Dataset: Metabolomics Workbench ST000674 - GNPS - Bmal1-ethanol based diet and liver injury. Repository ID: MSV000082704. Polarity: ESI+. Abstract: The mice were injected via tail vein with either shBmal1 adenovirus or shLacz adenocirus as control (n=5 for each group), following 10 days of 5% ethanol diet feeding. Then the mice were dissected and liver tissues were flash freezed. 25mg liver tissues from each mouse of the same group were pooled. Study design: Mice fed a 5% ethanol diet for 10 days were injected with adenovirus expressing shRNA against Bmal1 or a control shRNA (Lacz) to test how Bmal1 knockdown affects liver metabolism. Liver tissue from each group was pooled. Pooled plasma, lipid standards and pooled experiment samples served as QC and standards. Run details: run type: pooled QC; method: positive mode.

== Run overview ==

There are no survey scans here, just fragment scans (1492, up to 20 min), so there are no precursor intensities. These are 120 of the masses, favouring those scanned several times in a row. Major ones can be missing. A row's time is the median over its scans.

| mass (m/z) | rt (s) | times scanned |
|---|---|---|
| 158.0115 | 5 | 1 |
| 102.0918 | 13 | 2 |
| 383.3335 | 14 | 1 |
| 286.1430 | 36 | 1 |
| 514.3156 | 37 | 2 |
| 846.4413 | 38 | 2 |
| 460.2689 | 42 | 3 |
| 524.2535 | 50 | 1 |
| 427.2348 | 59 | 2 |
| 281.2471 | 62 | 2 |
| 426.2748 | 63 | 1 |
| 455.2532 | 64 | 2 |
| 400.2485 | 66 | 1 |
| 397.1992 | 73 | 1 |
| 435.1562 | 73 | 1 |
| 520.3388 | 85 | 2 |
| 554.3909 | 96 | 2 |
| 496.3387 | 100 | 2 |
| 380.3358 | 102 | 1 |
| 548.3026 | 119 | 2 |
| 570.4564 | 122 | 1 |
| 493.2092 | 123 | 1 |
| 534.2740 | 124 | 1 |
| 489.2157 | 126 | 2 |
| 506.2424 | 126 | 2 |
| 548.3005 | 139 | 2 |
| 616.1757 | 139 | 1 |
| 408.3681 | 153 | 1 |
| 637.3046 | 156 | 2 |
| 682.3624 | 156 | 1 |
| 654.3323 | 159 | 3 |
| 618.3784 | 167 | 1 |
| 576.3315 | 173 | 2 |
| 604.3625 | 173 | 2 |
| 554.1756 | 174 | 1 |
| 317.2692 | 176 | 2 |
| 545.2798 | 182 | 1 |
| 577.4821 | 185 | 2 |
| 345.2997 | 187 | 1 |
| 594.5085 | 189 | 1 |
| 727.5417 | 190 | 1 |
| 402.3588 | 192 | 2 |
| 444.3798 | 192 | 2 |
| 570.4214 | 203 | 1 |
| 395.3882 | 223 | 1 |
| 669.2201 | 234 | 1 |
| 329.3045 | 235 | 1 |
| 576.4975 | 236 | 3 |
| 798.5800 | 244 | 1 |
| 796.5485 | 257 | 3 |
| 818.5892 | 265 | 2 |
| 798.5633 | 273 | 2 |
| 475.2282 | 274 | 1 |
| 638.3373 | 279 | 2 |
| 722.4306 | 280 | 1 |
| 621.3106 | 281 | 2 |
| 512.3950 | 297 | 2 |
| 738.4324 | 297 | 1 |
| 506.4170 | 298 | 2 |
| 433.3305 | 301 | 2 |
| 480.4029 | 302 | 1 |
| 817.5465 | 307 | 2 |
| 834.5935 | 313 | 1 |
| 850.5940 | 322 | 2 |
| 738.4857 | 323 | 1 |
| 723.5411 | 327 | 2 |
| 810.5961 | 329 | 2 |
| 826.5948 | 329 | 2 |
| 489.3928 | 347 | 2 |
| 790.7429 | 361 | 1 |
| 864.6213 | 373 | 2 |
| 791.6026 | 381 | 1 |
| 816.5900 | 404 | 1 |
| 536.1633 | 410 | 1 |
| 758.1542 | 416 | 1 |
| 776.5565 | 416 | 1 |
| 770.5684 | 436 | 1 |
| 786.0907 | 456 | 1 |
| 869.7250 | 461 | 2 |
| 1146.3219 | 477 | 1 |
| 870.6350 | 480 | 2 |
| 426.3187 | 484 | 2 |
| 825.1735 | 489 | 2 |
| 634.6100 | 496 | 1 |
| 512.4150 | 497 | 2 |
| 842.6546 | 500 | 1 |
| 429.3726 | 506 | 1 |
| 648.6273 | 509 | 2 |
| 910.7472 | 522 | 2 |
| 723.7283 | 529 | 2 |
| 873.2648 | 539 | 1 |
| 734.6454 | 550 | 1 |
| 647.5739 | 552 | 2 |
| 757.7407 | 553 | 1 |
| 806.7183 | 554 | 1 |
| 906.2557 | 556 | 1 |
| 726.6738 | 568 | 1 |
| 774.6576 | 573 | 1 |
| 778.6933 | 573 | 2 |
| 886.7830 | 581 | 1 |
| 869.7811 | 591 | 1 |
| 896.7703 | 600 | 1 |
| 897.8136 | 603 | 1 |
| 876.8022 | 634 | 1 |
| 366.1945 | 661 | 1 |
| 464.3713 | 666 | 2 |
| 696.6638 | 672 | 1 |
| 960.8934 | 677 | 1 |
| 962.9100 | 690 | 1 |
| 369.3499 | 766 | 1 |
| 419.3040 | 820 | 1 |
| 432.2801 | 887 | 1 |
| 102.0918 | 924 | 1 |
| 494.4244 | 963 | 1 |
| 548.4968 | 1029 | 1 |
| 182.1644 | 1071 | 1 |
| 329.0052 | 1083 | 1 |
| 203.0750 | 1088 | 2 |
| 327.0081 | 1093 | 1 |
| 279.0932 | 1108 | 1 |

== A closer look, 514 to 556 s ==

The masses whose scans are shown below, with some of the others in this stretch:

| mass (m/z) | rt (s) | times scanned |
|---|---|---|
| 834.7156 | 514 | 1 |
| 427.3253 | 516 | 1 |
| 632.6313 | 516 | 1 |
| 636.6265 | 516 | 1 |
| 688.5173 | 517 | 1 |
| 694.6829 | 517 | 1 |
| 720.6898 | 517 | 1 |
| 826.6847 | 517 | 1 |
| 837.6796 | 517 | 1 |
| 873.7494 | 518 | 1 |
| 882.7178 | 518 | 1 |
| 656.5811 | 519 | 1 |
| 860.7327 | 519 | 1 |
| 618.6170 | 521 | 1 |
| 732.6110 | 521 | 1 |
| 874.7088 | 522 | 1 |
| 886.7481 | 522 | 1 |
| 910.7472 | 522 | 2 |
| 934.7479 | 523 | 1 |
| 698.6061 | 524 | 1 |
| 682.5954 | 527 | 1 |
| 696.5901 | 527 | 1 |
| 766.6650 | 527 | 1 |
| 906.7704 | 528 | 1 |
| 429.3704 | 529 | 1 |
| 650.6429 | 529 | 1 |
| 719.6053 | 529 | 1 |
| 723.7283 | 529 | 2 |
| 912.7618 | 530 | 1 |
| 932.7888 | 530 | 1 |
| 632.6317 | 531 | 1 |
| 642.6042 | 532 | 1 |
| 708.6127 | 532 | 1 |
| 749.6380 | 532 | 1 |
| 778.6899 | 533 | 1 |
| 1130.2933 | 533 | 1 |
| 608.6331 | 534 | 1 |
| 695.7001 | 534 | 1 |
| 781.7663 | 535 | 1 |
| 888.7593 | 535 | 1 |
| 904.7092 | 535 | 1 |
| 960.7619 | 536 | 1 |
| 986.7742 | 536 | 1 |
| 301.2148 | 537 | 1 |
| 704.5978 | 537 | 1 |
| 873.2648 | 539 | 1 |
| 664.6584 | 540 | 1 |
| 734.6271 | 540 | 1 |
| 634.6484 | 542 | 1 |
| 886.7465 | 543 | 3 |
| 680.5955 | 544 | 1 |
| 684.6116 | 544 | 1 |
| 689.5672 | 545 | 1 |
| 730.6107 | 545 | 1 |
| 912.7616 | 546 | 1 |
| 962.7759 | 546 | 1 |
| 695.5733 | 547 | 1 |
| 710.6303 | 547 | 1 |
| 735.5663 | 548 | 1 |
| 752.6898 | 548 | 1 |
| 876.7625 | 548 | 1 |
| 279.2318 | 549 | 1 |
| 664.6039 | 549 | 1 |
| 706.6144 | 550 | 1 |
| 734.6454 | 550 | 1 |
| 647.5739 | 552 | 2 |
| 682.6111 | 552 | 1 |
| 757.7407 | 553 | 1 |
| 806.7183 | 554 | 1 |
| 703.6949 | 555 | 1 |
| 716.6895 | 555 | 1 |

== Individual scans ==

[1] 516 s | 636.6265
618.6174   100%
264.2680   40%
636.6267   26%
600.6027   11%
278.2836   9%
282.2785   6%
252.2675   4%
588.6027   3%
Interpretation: [M+H]+ of Cer 18:1;O2/23:0, C41H81NO3 (rule-based lipid annotation).

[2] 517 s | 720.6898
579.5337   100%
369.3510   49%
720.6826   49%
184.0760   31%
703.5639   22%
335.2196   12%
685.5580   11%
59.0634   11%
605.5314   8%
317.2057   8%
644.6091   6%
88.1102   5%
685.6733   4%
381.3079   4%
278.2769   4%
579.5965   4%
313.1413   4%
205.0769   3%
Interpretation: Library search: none. Formula candidates: C46H90NO4+, score 0.22.

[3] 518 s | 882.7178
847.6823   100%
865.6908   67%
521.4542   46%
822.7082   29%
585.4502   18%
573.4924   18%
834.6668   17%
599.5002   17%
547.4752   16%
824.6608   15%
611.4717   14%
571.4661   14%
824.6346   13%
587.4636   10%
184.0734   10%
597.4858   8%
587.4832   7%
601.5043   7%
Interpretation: Tentative composition C53H97NNaO7+. This ion alone may not settle the call.

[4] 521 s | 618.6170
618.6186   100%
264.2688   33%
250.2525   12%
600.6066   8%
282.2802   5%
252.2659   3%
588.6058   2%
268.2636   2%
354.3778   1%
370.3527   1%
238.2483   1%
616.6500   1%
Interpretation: Elutes with scan 1, and the two masses fit one molecule, C41H81NO3, as [M+H]+ there and [M+H-H2O]+ here. So this ion is probably C41H80NO2+.

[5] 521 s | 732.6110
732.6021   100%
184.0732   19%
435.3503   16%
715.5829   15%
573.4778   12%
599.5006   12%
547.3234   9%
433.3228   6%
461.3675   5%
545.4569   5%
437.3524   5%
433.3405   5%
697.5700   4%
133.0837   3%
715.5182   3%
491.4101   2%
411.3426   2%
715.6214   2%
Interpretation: Precursor ion composition C45H82NO6+; no structure assigned.

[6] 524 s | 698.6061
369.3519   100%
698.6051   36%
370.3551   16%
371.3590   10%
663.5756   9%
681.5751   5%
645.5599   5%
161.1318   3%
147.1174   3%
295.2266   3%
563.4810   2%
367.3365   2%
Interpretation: Assigned ions: 663.5756 C45H75O3+, 645.5599 C45H73O2+, 369.3519 C27H45+. Ion C45H80NO4+, likely [M+NH4]+ of C45H76O4; structure open.

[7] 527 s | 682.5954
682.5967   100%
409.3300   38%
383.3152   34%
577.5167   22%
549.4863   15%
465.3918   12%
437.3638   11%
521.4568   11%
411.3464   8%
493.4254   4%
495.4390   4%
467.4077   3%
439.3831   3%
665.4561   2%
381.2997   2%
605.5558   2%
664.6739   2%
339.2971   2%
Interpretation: Peaks explained: 549.4863 C35H65O4+, 409.3300 C25H45O4+, 383.3152 C23H43O4+. triacylglycerol; TG 38:1; C41H76O6; [M+NH4]+. Sum composition; the individual chains are not resolved.

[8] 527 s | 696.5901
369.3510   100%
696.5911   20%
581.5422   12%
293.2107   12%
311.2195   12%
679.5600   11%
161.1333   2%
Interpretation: Assigned product ions: 369.3510 C27H45+, 293.2107 C18H29O3+. Ion C45H78NO4+, likely [M+NH4]+ of C45H74O4; structure open.

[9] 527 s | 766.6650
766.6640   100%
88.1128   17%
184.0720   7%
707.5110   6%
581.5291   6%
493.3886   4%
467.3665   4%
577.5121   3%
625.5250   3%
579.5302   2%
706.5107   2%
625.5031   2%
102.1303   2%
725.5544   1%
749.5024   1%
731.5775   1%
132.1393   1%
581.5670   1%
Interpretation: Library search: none. No formula scored well. Low-mass fragments fit 132.1393 C7H18NO+, 88.1128 C5H14N+.

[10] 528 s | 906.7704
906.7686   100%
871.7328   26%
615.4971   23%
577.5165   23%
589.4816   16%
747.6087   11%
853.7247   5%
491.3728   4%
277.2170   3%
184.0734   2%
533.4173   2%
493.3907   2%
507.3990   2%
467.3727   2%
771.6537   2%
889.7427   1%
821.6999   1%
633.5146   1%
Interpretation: Fragments: 589.4816 C37H65O5+, 493.3907 C30H53O5+, 491.3728 C30H51O5+, 277.2170 C18H29O2+. Formula only (level 4): ion C55H104NO8+; adduct uncertain.

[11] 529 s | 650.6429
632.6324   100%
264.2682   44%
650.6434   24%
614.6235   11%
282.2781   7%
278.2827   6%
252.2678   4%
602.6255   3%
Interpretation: Assigned ions: 632.6324 C42H82NO2+, 264.2682 C18H34N+. Fragments are those of a ceramide. Mass fits Cer 18:1;O2/24:0, C42H83NO3, as [M+H]+.

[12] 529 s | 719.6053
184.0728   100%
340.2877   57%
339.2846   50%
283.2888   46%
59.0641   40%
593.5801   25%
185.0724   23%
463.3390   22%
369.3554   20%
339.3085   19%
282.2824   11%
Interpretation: [M+H]+ of SM 35:0;O2, C40H83N2O6P (rule-based lipid annotation). Only the total of carbons and double bonds is known.

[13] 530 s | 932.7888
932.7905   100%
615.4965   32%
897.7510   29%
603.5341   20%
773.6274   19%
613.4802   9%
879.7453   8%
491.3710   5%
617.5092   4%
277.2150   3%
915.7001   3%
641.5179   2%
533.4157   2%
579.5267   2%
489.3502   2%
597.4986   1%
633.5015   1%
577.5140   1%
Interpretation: Tentative composition C57H106NO8+.

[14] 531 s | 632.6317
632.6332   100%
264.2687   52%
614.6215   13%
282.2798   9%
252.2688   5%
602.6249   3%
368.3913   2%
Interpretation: Comes out with scan 11, and the two masses fit one molecule, C42H83NO3, as [M+H]+ there and [M+H-H2O]+ here. The ion is then C42H82NO2+.

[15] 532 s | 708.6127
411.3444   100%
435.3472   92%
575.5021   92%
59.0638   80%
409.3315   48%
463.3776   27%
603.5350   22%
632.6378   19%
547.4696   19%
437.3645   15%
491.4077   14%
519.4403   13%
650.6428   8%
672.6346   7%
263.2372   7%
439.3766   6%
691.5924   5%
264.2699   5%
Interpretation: Assigned product ions: 575.5021 C37H67O4+, 435.3472 C27H47O4+. Level 3: TG 40:2 | C43H78O6 | [M+NH4]+.

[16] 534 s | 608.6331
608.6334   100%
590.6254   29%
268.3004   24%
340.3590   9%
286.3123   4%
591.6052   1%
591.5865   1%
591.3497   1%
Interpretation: Ion C40H82NO2+, likely [M+H]+ of C40H81NO2; structure open. Likely class: Fatty Acyls.

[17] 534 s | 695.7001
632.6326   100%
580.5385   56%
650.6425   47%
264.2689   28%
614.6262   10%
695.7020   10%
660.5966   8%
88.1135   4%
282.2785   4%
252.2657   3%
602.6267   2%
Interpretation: Tentative composition C44H91N2O3+.

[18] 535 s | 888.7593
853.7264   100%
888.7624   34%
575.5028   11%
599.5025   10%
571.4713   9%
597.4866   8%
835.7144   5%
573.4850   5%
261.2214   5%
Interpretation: Ion C55H102NO7+, likely [M+NH4]+ of C55H98O7; structure open.

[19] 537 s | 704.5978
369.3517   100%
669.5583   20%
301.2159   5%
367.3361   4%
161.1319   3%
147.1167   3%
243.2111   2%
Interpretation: [M+NH4]+ of CE 20:5;O, C47H74O3.

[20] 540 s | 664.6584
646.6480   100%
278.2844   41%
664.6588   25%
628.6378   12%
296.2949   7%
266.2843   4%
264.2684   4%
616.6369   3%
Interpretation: Fragments: 646.6480 C43H84NO2+, 628.6378 C43H82NO+, 296.2949 C19H38NO+, 278.2844 C19H36N+. Ion C43H86NO3+, likely [M+H]+ of C43H85NO3; structure open. Likely class: Sphingolipids.

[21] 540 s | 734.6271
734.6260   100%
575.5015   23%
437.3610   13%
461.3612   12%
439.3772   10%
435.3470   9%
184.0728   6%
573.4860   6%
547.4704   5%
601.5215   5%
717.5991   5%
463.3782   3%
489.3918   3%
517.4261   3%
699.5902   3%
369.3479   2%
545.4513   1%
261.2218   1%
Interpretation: Level 3: TG 42:3 | C45H80O6 | [M+NH4]+.

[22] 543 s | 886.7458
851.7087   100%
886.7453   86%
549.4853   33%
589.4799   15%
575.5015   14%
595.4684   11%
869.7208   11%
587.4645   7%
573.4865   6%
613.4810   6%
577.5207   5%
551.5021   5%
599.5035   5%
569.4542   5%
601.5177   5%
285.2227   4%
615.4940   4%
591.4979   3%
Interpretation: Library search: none. No formula scored well. Mass differences fit NH3 to 869.7208, H2O + NH3 to 851.7087.

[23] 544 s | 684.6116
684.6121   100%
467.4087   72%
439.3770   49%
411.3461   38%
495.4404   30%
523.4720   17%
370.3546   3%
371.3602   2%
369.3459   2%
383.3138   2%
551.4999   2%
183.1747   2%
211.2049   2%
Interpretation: triacylglycerol; TG 38:0; C41H78O6; [M+NH4]+. Only the total of carbons and double bonds is known.

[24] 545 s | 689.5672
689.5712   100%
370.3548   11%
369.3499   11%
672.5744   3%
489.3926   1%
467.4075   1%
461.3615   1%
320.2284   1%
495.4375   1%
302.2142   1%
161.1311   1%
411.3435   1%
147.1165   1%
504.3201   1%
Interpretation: Elutes with scan 23, and together they fit one molecule, C41H78O6, as [M+NH4]+ there and [M+Na]+ here. The ion is then C41H78NaO6+.

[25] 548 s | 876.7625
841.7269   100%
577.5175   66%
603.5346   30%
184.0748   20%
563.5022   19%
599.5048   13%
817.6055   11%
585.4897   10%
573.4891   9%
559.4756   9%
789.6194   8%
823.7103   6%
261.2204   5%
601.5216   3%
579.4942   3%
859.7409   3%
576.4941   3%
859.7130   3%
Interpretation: Assigned ions: 841.7269 C54H97O6+, 603.5346 C39H71O4+, 577.5175 C37H69O4+, 573.4891 C37H65O4+, 563.5022 C36H67O4+, 559.4756 C36H63O4+. Tentative composition C54H102NO7+.

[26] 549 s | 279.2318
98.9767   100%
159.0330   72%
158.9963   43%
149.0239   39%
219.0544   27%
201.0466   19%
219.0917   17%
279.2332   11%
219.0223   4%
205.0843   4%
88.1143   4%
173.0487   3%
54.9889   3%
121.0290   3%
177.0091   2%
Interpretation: Tentative composition C18H31O2+. The call may need more than this one scan. Some main peaks are unassigned, so the spectrum may be mixed.

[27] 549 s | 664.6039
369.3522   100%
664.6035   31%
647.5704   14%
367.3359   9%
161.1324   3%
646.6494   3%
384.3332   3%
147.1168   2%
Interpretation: cholesteryl ester; CE 18:3; C45H74O2; [M+NH4]+.

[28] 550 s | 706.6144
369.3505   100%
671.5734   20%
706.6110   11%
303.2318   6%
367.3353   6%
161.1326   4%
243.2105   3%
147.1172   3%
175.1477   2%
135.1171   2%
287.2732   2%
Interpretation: [M+NH4]+ of CE 20:4;O, C47H76O3.

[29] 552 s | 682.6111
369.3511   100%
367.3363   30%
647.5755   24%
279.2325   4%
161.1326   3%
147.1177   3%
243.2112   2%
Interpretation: Assigned product ions: 647.5755 C45H75O2+, 369.3511 C27H45+, 367.3363 C27H43+. The ion is C45H80NO3+. Likely class: Steroids and steroid derivatives.

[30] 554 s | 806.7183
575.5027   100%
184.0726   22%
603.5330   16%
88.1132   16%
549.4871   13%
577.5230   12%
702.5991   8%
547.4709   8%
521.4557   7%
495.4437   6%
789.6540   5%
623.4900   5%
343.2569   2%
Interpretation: Ion C50H96NO6+, likely [M+NH4]+ of C50H92O6; structure open.

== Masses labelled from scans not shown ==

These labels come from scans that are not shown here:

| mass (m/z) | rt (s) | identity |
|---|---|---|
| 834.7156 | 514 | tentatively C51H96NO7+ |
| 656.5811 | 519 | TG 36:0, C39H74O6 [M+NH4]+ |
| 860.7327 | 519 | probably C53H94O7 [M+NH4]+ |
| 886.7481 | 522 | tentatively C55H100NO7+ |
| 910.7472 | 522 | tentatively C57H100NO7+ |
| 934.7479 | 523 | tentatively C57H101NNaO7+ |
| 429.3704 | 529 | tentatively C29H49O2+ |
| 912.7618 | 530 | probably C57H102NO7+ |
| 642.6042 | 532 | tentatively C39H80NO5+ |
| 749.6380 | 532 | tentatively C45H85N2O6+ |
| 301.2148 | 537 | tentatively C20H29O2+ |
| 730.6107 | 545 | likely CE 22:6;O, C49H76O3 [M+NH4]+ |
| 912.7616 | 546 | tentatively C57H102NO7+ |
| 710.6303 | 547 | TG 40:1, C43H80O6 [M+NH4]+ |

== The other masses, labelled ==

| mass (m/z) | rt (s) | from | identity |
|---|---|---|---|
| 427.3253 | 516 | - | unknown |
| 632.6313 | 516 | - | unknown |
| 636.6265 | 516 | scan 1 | Cer 18:1;O2/23:0, C41H81NO3 [M+H]+ |
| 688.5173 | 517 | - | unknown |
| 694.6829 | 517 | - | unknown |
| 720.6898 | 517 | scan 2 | unknown |
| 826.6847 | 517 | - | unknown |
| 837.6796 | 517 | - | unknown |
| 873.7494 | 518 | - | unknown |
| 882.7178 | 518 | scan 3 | tentatively C53H97NNaO7+ |
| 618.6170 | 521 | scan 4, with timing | probably [M+H-H2O]+ of the molecule that gives 636.6265 (Cer 18:1;O2/23:0) |
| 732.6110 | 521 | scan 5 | C45H82NO6+ |
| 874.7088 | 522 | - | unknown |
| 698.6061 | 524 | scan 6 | probably C45H76O4 [M+NH4]+ |
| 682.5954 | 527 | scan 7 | TG 38:1, C41H76O6 [M+NH4]+ |
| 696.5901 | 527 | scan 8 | probably C45H74O4 [M+NH4]+ |
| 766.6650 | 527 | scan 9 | unknown |
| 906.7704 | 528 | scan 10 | C55H104NO8+ |
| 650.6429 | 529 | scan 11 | Cer 18:1;O2/24:0, C42H83NO3 [M+H]+ |
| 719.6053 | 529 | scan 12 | SM 35:0;O2, C40H83N2O6P [M+H]+ |
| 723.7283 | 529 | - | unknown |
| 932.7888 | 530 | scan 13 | tentatively C57H106NO8+ |
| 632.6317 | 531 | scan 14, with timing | probably [M+H-H2O]+ of the molecule that gives 650.6429 (Cer 18:1;O2/24:0) |
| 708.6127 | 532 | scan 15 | TG 40:2, C43H78O6 [M+NH4]+ |
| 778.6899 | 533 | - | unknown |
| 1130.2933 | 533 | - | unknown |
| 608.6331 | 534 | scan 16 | probably C40H81NO2 [M+H]+ |
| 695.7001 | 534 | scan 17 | tentatively C44H91N2O3+ |
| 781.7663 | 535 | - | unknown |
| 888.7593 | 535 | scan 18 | probably C55H98O7 [M+NH4]+ |
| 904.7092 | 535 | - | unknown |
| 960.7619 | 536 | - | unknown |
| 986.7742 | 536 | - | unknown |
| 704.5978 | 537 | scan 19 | CE 20:5;O, C47H74O3 [M+NH4]+ |
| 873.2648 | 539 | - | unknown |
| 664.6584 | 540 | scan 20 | probably C43H85NO3 [M+H]+ |
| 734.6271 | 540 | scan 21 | TG 42:3, C45H80O6 [M+NH4]+ |
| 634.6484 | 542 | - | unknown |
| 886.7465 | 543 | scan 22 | unknown |
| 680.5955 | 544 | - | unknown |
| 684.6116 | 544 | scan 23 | TG 38:0, C41H78O6 [M+NH4]+ |
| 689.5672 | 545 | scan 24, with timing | probably [M+Na]+ of the molecule that gives 684.6116 (TG 38:0) |
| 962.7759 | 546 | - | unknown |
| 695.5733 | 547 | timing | probably [M+H-H2O]+ of the molecule that gives 730.6107 (likely CE 22:6;O) |
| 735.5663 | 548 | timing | probably [M+Na]+ of the molecule that gives 730.6107 (likely CE 22:6;O) |
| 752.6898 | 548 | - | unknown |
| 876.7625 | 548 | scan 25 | tentatively C54H102NO7+ |
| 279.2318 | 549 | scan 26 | tentatively C18H31O2+ (the spectrum may be mixed) |
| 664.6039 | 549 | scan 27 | CE 18:3, C45H74O2 [M+NH4]+ |
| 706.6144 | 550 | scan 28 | CE 20:4;O, C47H76O3 [M+NH4]+ |
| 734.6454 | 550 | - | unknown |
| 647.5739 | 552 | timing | probably [M+H]+ of the molecule that gives 664.6039 (CE 18:3) |
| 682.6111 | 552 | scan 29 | C45H80NO3+ |
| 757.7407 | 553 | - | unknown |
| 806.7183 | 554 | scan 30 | probably C50H92O6 [M+NH4]+ |
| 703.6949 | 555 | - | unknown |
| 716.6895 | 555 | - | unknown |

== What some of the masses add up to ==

- At 516 s, 2 masses probably come from one molecule, Cer 18:1;O2/23:0 (C41H81NO3): 636.6265 [M+H]+ and 618.6170 [M+H-H2O]+.
- At 529 s, 2 masses probably come from one molecule, Cer 18:1;O2/24:0 (C42H83NO3): 650.6429 [M+H]+ and 632.6317 [M+H-H2O]+.
- At 544 s, 2 masses probably come from one molecule, TG 38:0 (C41H78O6): 684.6116 [M+NH4]+ and 689.5672 [M+Na]+.
- At 545 s, 3 masses probably come from one molecule, likely CE 22:6;O (C49H76O3): 730.6107 [M+NH4]+, 735.5663 [M+Na]+ and 695.5733 [M+H-H2O]+.
- At 549 s, 2 masses probably come from one molecule, CE 18:3 (C45H74O2): 664.6039 [M+NH4]+ and 647.5739 [M+H]+.